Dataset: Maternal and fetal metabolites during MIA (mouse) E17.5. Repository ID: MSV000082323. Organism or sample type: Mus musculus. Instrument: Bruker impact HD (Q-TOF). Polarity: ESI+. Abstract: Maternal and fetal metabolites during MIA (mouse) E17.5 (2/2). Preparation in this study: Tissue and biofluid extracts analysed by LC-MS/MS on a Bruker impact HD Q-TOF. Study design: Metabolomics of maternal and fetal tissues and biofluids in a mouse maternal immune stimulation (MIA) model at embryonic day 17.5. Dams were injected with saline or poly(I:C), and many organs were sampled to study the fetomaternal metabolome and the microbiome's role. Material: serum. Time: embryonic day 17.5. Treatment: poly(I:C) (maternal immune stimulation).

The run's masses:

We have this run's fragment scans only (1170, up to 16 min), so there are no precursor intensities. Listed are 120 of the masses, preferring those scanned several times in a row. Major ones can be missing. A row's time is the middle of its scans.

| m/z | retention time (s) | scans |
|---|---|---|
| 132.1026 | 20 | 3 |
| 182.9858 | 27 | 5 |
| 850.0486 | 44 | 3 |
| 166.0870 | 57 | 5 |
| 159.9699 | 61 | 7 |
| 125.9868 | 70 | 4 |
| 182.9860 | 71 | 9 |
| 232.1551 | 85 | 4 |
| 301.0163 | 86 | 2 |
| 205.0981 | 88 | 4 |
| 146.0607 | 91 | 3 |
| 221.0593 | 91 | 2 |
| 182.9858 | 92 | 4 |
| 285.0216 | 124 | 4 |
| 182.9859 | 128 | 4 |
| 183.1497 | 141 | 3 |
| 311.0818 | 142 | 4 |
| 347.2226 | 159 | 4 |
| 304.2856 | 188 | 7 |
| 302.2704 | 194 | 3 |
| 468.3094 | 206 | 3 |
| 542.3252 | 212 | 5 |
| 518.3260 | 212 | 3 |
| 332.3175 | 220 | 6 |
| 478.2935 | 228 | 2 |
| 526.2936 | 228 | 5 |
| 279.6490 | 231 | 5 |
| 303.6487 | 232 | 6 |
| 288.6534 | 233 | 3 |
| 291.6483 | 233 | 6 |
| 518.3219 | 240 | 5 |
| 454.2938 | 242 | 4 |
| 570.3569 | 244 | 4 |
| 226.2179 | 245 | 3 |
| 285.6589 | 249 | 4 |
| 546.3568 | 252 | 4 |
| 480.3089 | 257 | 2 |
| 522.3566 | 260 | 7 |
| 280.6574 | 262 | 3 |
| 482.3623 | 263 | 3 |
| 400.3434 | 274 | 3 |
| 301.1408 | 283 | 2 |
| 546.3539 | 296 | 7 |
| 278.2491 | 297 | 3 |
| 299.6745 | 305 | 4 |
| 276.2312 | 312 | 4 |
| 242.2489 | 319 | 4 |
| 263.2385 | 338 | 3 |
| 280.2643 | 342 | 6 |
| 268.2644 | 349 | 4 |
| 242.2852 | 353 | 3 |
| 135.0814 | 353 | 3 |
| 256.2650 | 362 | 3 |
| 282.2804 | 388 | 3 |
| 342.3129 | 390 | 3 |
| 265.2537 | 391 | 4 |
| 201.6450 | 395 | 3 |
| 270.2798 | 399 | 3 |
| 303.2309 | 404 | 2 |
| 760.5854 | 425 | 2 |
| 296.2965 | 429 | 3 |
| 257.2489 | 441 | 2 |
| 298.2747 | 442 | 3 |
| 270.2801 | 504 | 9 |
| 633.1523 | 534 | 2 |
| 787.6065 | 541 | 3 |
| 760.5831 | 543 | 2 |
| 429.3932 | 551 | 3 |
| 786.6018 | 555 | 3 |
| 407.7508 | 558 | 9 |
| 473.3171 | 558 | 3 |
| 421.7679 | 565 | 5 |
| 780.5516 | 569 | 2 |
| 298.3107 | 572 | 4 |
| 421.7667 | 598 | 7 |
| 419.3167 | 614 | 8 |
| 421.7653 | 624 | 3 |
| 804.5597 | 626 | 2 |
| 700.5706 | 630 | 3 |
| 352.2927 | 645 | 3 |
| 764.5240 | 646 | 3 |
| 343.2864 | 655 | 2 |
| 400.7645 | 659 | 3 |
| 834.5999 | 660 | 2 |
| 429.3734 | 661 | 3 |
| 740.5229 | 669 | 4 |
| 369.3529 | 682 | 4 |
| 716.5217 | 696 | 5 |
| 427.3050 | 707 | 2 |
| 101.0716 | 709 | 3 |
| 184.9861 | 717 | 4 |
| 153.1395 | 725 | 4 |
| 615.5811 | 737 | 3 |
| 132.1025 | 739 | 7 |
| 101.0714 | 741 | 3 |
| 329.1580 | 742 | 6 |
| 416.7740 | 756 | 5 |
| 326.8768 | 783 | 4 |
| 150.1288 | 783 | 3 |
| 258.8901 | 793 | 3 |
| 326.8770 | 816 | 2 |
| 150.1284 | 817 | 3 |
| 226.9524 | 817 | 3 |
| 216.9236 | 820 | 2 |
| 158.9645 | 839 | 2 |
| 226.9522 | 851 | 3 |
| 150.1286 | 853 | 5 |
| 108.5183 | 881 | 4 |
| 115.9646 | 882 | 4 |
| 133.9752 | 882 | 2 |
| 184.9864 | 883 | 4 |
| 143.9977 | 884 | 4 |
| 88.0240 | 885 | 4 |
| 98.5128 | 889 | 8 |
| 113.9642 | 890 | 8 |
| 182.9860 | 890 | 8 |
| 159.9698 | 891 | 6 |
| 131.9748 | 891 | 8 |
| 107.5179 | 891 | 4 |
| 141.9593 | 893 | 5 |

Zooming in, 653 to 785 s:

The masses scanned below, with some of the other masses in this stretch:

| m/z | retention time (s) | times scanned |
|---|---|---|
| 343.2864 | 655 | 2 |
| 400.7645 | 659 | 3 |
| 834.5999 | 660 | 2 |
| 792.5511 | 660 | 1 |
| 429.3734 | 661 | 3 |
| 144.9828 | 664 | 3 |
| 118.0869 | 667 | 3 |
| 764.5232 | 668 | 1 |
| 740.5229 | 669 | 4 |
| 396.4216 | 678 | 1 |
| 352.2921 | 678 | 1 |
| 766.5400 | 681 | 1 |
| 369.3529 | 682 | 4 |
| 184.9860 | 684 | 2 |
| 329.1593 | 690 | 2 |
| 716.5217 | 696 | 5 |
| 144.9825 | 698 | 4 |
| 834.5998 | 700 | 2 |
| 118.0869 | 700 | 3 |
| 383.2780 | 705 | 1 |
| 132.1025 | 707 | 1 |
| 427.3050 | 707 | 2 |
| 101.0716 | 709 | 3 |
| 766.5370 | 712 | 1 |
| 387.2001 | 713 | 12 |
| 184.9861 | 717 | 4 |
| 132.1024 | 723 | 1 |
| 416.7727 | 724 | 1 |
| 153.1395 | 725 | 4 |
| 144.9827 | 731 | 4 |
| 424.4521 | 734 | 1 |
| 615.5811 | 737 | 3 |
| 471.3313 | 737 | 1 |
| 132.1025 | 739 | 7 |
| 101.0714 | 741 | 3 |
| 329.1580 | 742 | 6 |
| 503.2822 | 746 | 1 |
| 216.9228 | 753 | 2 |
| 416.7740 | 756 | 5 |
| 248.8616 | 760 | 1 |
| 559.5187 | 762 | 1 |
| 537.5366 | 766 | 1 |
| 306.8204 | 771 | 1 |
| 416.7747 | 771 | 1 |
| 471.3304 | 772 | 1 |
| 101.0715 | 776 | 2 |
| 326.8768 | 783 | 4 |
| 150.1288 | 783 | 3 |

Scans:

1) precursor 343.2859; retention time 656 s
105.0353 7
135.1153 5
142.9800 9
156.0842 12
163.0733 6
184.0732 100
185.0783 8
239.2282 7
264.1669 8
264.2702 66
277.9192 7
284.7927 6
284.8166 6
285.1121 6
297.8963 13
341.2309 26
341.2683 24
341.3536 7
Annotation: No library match. Formula candidates: C21H35N4+ 0.08.

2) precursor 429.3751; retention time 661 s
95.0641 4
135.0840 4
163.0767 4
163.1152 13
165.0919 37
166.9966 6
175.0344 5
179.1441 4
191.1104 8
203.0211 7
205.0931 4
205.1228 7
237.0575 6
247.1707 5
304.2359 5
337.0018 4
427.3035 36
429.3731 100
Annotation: Tentative composition C29H49O2+. A better scan would help confirm this.

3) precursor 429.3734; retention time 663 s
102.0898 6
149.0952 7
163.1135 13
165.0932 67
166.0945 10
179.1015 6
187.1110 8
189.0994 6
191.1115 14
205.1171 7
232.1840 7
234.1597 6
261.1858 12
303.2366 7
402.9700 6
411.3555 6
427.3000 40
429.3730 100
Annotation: Tentative composition C29H49O2+.

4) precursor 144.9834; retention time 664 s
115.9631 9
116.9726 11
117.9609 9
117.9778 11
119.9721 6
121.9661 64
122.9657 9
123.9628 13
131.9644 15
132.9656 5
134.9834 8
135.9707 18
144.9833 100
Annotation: Reads as inorganic or metal-containing ion. Estimated probability 0.80.

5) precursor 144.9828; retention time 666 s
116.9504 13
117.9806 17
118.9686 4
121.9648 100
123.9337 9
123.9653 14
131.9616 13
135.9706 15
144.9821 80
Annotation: Reads as inorganic or metal-containing ion. Estimated probability 0.80.

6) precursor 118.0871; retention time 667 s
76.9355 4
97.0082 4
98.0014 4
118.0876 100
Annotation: Tentative composition C5H12NO2+.

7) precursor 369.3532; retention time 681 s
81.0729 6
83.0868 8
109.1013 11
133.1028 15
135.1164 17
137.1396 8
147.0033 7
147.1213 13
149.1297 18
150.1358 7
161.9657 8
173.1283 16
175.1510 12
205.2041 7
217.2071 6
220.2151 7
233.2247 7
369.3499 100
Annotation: Tentative composition C27H45+.

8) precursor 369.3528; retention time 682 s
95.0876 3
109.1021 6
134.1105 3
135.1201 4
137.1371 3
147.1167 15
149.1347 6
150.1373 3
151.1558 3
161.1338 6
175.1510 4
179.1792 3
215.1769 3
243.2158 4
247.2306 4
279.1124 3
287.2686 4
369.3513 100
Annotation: The ion is C27H45+.

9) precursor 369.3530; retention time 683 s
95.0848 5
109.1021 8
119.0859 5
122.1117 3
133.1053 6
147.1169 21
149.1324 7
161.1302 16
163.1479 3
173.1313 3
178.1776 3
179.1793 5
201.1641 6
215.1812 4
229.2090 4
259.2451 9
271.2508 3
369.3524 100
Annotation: Tentative composition C27H45+. Estimated probability 0.86. Likely class: Steroids and steroid derivatives.
Peaks: m/z 95.0848 C7H11+; m/z 109.1021 C8H13+; m/z 119.0859 C9H11+; m/z 147.1169 C11H15+; m/z 149.1324 C11H17+; m/z 163.1479 C12H19+; m/z 173.1313 C13H17+; m/z 179.1793 C13H23+; m/z 201.1641 C15H21+; m/z 215.1812 C16H23+; m/z 369.3524 precursor

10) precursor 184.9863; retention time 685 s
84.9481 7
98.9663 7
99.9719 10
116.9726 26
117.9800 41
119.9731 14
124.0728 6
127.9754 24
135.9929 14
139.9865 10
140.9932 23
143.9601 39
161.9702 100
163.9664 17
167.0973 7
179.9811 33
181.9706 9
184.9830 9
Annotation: Reads as inorganic or metal-containing ion. Estimated probability 0.80.

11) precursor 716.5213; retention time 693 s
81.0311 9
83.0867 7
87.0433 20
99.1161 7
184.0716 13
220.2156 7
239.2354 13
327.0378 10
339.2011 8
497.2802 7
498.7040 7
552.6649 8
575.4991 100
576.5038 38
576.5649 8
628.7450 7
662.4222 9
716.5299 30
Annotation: Tentative composition C39H75NO8P+. Estimated probability 0.82.
Peaks: m/z 83.0867 C6H11+; m/z 87.0433 C4H7O2+; m/z 99.1161 C7H15+; m/z 239.2354 C16H31O+; m/z 716.5299 precursor

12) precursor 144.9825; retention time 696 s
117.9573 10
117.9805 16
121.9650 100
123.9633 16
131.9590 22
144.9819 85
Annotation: Reads as inorganic or metal-containing ion. Estimated probability 0.80.

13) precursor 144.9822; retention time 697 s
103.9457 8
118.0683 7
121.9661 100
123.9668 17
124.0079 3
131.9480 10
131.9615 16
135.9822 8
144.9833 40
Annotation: Reads as inorganic or metal-containing ion. Estimated probability 0.80.

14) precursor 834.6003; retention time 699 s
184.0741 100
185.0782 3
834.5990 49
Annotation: Lipid PC 40:6 (C48H84NO8P, [M+H]+); chains and positions are not fixed. Estimated probability 0.96.
Peaks: m/z 184.0741 C5H15NO4P+; m/z 834.5990 precursor

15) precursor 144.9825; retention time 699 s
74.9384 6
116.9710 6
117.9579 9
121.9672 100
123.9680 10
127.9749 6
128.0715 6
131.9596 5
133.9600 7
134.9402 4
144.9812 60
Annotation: Reads as inorganic or metal-containing ion. Estimated probability 0.80.

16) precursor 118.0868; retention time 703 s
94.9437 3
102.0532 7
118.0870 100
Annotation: Tentative composition C5H12NO2+. A better scan would help confirm this.

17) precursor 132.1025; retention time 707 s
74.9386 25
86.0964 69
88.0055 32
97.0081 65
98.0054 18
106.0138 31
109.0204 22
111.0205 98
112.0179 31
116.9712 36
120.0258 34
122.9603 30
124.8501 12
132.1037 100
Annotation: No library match. No confident formula. Mass differences fit CH2O2 to 86.0964.

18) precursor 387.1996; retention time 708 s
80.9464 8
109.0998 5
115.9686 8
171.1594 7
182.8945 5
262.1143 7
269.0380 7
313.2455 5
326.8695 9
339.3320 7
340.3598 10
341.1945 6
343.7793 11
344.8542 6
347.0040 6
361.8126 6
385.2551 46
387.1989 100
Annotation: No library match. No confident formula. Mass differences fit CH2O2 to 341.1945.

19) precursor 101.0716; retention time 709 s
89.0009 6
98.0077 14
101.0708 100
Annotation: Tentative composition C4H9N2O+. A better scan would help confirm this.

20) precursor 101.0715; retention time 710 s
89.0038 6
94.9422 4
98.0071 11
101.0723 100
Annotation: Tentative composition C4H9N2O+. A better scan would help confirm this.

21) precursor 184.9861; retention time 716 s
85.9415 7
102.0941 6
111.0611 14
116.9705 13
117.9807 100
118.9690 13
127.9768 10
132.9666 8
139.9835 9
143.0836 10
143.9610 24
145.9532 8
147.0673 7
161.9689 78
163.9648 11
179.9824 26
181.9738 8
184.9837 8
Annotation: Reads as inorganic or metal-containing ion. Estimated probability 0.80.

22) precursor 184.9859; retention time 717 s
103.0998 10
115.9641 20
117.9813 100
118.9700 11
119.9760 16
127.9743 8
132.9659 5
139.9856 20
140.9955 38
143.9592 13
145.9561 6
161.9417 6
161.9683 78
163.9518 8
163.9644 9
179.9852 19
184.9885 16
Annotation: Reads as inorganic or metal-containing ion. Estimated probability 0.80.

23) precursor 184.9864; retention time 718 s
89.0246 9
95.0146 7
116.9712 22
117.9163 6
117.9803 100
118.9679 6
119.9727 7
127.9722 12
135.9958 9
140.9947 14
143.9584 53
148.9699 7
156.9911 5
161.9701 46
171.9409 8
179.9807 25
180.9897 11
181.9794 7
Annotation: Reads as inorganic or metal-containing ion. Estimated probability 0.80.

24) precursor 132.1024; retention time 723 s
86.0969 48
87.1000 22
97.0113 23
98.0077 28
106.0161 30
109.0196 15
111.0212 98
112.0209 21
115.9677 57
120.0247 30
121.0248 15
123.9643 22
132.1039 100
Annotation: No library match. No confident formula. Mass differences fit CH2O2 to 86.0969.

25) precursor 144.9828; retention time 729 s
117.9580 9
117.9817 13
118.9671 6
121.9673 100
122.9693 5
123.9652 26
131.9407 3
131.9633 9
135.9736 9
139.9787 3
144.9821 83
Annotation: Reads as inorganic or metal-containing ion. Estimated probability 0.80.

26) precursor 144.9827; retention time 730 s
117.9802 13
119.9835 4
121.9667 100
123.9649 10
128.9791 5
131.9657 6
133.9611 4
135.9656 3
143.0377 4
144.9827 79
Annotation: Reads as inorganic or metal-containing ion. Estimated probability 0.80.

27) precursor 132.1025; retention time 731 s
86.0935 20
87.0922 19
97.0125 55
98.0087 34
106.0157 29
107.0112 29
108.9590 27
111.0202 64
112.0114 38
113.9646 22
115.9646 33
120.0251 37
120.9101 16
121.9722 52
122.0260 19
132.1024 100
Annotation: Tentative composition C6H14NO2+. Much of the strong signal is not assigned to this ion.

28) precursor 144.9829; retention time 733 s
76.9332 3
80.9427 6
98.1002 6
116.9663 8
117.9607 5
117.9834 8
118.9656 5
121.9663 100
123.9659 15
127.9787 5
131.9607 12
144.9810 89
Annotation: Reads as inorganic or metal-containing ion. Estimated probability 0.80.

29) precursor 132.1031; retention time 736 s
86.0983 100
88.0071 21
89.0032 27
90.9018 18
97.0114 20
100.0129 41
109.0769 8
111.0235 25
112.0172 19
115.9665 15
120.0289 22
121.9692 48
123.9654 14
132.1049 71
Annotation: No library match. No confident formula. Mass differences fit CH2O2 to 86.0983.

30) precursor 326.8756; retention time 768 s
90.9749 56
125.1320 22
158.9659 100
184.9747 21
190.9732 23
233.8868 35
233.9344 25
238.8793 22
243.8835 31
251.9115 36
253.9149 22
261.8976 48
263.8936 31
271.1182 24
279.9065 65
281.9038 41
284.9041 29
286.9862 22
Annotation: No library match. No confident formula.

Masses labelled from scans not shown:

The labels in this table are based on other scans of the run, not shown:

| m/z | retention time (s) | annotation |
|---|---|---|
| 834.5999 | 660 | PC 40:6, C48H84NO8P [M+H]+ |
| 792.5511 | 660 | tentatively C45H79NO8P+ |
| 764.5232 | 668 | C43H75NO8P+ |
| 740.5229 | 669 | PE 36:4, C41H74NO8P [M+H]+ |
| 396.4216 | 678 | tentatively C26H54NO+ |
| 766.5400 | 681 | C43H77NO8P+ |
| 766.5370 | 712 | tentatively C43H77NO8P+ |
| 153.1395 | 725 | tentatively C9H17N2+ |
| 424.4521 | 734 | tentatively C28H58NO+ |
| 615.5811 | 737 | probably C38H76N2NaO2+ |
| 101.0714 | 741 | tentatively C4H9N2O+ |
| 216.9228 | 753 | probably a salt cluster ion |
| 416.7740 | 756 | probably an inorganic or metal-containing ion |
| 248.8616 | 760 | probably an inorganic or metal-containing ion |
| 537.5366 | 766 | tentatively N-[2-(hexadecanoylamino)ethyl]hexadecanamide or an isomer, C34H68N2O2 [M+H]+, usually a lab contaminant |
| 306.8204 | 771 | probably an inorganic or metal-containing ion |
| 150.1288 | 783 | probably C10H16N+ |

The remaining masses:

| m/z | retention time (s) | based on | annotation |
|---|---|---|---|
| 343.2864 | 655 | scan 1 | unassigned |
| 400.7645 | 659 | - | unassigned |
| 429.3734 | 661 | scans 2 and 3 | tentatively C29H49O2+ |
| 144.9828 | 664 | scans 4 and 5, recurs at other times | probably an inorganic or metal-containing ion (perhaps background, or a peak's tail) |
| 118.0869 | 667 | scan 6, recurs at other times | tentatively C5H12NO2+ (perhaps background, or a peak's tail) |
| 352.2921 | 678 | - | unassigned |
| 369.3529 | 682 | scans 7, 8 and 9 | tentatively C27H45+ |
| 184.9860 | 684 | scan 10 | probably an inorganic or metal-containing ion |
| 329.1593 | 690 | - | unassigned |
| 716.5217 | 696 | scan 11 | tentatively C39H75NO8P+ |
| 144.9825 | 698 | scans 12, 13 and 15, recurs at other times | probably an inorganic or metal-containing ion (perhaps background, or a peak's tail) |
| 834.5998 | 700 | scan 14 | PC 40:6, C48H84NO8P [M+H]+ |
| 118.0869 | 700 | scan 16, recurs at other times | tentatively C5H12NO2+ (perhaps background, or a peak's tail) |
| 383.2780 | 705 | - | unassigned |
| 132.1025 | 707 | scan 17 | unassigned |
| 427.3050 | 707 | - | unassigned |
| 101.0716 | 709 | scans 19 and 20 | tentatively C4H9N2O+ |
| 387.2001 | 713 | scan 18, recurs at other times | unassigned (perhaps background, or a peak's tail) |
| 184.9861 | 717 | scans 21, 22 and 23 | probably an inorganic or metal-containing ion |
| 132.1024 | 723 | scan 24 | unassigned |
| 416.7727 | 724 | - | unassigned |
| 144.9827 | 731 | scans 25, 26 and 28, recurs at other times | probably an inorganic or metal-containing ion (perhaps background, or a peak's tail) |
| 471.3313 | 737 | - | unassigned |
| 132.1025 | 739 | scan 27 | tentatively C6H14NO2+ (the spectrum may be mixed) |
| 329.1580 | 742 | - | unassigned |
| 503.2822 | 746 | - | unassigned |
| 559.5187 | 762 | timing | probably [M+Na]+ of the molecule that gives 537.5366 (tentatively N-[2-(hexadecanoylamino)ethyl]hexadecanamide or an isomer), usually a lab contaminant |
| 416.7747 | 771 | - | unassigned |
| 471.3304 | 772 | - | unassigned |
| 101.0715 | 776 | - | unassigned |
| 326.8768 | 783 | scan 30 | unassigned |

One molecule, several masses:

- At 766 s, 2 masses probably come from one molecule, tentatively N-[2-(hexadecanoylamino)ethyl]hexadecanamide or an isomer (C34H68N2O2), usually a lab contaminant: 537.5366 [M+H]+ and 559.5187 [M+Na]+.